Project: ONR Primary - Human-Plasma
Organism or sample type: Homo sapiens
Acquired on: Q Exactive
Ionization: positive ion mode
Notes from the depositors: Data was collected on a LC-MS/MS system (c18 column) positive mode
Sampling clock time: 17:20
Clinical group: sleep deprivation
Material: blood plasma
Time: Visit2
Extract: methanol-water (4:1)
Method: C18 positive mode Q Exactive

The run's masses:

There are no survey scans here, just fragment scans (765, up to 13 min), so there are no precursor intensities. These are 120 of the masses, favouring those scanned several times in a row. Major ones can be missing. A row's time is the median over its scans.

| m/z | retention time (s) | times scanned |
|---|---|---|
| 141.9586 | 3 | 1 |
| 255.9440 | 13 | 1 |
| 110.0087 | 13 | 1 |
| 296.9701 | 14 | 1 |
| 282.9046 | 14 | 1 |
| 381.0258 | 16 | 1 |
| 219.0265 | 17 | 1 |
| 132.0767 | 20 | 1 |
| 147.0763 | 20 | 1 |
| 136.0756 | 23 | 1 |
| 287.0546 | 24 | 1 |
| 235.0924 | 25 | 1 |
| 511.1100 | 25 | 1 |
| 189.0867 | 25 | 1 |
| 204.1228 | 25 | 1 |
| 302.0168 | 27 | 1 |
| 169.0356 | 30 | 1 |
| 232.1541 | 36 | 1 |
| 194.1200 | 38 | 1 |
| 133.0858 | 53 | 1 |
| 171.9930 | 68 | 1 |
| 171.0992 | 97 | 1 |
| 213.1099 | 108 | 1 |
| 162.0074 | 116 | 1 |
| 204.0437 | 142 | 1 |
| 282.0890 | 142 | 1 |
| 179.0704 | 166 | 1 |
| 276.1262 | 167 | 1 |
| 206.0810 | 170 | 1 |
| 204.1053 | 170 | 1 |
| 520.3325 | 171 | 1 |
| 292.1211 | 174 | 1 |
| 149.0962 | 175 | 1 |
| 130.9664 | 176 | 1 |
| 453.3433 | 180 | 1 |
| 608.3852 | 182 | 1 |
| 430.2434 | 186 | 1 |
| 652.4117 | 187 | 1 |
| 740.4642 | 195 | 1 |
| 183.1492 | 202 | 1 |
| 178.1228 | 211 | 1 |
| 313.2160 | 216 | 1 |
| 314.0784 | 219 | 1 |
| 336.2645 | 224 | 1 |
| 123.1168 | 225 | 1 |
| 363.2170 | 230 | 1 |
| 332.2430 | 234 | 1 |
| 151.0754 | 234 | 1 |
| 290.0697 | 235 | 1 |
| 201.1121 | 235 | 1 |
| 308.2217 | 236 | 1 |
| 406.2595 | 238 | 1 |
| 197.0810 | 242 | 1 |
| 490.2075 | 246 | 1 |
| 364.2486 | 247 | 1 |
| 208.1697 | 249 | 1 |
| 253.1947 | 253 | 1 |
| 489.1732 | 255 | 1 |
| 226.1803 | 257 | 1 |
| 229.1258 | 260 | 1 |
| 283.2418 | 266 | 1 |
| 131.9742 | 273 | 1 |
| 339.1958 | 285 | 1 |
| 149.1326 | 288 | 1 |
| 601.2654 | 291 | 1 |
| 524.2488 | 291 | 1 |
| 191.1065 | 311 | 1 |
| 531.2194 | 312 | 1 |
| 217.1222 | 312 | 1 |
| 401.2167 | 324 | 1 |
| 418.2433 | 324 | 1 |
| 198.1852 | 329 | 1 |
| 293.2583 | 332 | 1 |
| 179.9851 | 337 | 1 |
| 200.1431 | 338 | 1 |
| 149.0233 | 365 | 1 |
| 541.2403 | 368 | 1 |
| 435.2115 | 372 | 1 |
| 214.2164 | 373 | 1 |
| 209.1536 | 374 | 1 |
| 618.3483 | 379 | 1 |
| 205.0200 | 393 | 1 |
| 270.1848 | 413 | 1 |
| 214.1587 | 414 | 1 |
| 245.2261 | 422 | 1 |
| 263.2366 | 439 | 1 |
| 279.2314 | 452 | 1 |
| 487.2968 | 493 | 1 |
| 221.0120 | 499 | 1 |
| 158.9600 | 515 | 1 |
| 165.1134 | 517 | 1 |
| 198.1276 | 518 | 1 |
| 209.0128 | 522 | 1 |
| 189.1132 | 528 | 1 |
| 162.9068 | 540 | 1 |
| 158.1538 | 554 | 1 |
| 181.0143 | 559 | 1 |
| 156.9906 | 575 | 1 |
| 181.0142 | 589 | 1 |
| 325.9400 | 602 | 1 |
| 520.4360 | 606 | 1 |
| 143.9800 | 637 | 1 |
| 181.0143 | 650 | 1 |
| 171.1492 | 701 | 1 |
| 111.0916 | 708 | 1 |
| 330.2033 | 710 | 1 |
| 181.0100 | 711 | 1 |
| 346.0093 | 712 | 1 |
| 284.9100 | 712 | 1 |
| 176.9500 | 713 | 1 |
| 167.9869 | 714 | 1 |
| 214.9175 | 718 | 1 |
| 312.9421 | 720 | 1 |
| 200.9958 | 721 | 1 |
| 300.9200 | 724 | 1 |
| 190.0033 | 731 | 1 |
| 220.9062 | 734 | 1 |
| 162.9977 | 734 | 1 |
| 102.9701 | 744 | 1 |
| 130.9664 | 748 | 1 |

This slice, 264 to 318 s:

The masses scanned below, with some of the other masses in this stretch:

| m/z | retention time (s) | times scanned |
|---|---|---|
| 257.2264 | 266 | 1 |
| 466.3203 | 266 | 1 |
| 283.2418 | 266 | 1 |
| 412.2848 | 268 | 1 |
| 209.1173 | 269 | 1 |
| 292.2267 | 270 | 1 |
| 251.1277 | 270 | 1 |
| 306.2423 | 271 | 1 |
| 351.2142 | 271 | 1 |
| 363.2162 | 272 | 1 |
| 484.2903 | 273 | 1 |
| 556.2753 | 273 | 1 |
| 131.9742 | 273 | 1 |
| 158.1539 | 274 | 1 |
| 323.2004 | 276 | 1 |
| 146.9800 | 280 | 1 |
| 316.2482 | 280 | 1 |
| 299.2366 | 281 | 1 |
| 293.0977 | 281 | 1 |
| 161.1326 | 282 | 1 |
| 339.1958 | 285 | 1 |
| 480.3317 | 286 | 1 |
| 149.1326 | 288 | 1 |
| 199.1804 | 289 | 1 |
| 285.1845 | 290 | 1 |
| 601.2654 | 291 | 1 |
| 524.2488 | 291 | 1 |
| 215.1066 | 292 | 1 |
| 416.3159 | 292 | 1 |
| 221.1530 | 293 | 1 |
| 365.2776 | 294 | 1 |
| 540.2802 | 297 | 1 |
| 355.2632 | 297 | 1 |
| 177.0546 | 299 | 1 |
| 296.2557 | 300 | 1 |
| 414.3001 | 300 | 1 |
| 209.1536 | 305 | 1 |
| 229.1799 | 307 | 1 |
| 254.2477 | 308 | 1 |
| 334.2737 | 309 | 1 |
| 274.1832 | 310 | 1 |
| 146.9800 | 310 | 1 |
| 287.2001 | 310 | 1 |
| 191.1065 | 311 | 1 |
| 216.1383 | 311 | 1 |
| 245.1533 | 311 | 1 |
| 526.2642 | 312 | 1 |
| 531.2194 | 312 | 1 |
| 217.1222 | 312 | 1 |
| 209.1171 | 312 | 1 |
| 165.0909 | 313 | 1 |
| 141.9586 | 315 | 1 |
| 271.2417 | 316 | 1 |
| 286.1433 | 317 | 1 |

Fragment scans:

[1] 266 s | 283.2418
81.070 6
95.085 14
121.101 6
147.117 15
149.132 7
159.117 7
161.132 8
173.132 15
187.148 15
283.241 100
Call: Ion formula C21H31+; adduct and structure open.
Candidates for C21H34O2 [M+H-2H2O]+, with the chance of each:
C=CC1CCC2C3C(O)CC4CC(O)CCC4(C)C3CCC12C (0.15)
C=CC1CCC2C3CCC4CC(O)CCC4(C)C3CC(O)C12C (0.09)
other (0.76)

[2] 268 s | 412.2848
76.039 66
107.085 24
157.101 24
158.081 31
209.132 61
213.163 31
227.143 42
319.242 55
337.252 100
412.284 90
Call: Ion formula C26H38NO3+; adduct and structure open.

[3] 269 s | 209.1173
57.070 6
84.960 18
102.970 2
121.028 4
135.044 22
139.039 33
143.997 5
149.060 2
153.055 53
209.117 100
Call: Ion formula C12H17O3+; adduct and structure open.

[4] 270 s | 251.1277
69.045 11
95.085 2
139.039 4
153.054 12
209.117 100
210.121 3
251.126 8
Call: Ion formula C14H19O4+; adduct and structure open.
Candidates, with the chance of each:
CCCCCc1oc(CCC(=O)O)c(C(=O)O)c1C as [M+H-H2O]+ (0.12)
(7-methoxy-2,2-dimethyl-3,4-dihydrochromen-6-yl) acetate, COc1cc2c(cc1OC(C)=O)CCC(C)(C)O2 as [M+H]+ (0.10)
other (0.78)

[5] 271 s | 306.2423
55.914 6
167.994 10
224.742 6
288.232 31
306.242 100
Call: Ion formula C19H32NO2+; adduct and structure open.

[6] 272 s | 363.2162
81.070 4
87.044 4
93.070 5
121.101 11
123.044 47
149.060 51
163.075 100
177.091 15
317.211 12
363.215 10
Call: Ion formula C21H31O5+; adduct and structure open.

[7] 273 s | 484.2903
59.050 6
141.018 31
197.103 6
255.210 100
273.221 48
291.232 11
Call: Ion formula C25H42NO8+; adduct and structure open.

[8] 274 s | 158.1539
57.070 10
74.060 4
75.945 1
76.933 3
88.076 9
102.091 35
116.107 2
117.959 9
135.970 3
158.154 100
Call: C9H20NO+; most likely C9H19NO as [M+H]+. No structure assigned.

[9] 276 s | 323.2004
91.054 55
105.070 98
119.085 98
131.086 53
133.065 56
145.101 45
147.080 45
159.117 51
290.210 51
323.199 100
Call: Ion formula C22H27O2+; adduct and structure open.

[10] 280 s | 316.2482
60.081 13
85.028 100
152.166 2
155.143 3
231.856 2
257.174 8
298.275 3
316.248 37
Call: Lipid: CAR 10:0 (C17H33NO4, [M+H]+).

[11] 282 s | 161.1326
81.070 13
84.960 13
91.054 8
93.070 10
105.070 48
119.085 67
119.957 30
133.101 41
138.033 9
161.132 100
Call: Ion formula C12H17+; adduct and structure open.
Candidates for C12H18O [M+H-H2O]+, with the chance of each:
CC1(C)C2CC=C(C3(O)CC3)C1C2 (0.10)
2-ethenyl-6-ethylidenebicyclo[2.2.2]octan-2-ol, C=CC1(O)CC2CCC1C(=CC)C2 (0.08)
other (0.82)

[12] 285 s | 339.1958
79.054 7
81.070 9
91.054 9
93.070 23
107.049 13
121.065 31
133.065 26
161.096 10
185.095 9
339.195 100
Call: Ion formula C22H27O3+; adduct and structure open.
Candidates for C22H26O3 [M+H]+, with the chance of each:
C#CC1(O)CCC2C3CCc4cc(OC(C)=O)ccc4C3CCC21C (0.07)
C#CC1(OC(C)=O)CCC2C3CCc4cc(O)ccc4C3CCC21C (0.05)
CC12CCC3c4ccc(O)cc4CCC3C1CCC21CC=CC(=O)O1 (0.04)
other (0.84)

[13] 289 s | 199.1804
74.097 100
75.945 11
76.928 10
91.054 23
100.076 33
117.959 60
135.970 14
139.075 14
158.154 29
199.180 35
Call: C11H23N2O+; most likely C11H22N2O as [M+H]+. No structure assigned.
Candidates for C11H22N2O [M+H]+, with the chance of each:
3-cyclohexyl-1,1-diethylurea, CCN(CC)C(=O)NC1CCCCC1 (0.38)
other (0.62)

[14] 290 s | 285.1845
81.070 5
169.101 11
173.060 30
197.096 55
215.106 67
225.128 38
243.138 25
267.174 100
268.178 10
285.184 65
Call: Ion formula C19H25O2+; adduct and structure open.

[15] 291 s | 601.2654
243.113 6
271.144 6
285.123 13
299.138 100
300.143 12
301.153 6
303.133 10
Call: Ion formula C33H37N4O7+; adduct and structure open. Likely class: Tetrapyrroles and derivatives.

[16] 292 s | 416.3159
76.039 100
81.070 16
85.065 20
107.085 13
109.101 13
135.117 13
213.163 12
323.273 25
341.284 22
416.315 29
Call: Ion formula C26H42NO3+; adduct and structure open. Likely class: Steroids and steroid derivatives.

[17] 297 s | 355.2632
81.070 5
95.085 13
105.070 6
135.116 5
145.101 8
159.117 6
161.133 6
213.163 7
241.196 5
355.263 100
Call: Ion formula C24H35O2+; adduct and structure open.
Candidates for C24H38O4 [M+H-2H2O]+, with the chance of each:
Apocholic acid, CC(CCC(=O)O)C1CCC2=C3CCC4CC(O)CCC4(C)C3CC(O)C21C (0.24)
7alpha-hydroxy-3-oxo-5beta-cholan-24-oate, CC(CCC(=O)O)C1CCC2C3C(O)CC4CC(=O)CCC4(C)C3CCC12C (0.08)
other (0.68)

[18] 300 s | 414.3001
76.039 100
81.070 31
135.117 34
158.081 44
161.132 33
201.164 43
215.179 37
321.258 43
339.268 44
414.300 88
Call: Glycoursodeoxycholic acid, C26H43NO5, [M+H-2H2O]+, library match (level 2). SMILES CC(CCC(=O)NCC(=O)O)C1CCC2C3C(O)CC4CC(O)CCC4(C)C3CCC12C

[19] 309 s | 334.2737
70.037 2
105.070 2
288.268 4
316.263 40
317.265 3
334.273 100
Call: Ion formula C21H36NO2+; adduct and structure open.

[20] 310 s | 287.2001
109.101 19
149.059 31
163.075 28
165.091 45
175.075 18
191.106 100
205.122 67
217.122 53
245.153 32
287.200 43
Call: Ion formula C19H27O2+; adduct and structure open.

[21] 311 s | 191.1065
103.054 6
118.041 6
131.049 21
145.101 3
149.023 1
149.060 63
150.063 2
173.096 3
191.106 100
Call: Ion formula C12H15O2+; adduct and structure open.

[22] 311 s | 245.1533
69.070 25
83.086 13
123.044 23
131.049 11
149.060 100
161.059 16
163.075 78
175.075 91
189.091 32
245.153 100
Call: Ion formula C16H21O2+; adduct and structure open.

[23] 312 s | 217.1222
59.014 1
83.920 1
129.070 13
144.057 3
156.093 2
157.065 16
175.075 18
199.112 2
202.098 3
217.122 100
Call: Ion formula C14H17O2+; adduct and structure open.

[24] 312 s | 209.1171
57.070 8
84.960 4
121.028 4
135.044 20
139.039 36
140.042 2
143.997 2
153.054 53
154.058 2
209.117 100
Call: Ion formula C12H17O3+; adduct and structure open.

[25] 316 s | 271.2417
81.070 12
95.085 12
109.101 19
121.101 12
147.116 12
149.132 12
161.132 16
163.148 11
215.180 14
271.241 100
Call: Ion formula C20H31+; adduct and structure open.

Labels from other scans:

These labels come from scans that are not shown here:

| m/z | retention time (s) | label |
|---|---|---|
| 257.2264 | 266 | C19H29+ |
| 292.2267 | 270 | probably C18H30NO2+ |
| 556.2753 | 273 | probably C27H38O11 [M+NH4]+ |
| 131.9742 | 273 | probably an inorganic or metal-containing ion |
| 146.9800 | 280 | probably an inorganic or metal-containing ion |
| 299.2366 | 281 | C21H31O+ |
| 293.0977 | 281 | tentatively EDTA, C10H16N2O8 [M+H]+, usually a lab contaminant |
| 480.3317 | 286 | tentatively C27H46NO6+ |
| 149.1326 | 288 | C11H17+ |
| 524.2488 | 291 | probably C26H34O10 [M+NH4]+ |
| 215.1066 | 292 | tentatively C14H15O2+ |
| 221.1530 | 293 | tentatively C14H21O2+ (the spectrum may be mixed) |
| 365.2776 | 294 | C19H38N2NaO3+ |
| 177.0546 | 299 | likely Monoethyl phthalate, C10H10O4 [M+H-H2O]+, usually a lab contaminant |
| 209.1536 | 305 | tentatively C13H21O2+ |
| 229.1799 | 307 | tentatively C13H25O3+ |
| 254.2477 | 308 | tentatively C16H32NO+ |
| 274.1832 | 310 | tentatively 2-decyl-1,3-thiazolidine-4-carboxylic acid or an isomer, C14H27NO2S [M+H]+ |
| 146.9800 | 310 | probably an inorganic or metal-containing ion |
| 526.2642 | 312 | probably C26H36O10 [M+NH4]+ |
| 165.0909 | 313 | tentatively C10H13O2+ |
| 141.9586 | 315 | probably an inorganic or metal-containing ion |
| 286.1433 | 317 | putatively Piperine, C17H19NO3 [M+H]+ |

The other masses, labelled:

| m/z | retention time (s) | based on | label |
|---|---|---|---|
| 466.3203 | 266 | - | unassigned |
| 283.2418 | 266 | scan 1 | C21H31+ |
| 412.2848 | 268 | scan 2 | C26H38NO3+ |
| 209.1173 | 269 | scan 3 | C12H17O3+ |
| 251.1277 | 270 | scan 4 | C14H19O4+ |
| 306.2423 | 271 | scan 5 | C19H32NO2+ |
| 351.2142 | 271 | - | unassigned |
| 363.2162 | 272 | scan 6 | C21H31O5+ |
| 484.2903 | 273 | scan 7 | C25H42NO8+ |
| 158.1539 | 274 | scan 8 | probably C9H19NO [M+H]+ |
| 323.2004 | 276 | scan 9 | C22H27O2+ |
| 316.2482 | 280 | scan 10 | CAR 10:0, C17H33NO4 [M+H]+ |
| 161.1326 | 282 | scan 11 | C12H17+ |
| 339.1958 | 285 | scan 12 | C22H27O3+ |
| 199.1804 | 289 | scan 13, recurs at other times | probably C11H22N2O [M+H]+ (perhaps background, or a peak's tail) |
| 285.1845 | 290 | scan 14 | C19H25O2+ |
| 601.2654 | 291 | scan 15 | C33H37N4O7+ |
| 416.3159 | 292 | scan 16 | C26H42NO3+ |
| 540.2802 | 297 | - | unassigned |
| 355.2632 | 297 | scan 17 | C24H35O2+ |
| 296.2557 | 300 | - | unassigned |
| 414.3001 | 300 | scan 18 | putatively Glycoursodeoxycholic acid, C26H43NO5 [M+H-2H2O]+ |
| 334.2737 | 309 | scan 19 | C21H36NO2+ |
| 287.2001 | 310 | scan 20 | C19H27O2+ |
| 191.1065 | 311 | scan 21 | C12H15O2+ |
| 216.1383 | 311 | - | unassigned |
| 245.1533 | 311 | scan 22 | C16H21O2+ |
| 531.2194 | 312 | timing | probably [M+Na]+ of the molecule that gives 526.2642 (C26H36O10) |
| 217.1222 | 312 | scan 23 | C14H17O2+ |
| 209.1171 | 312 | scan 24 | C12H17O3+ |
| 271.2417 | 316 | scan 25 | C20H31+ |

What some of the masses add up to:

- At 312 s, 2 masses probably come from one molecule, C26H36O10: 526.2642 [M+NH4]+ and 531.2194 [M+Na]+.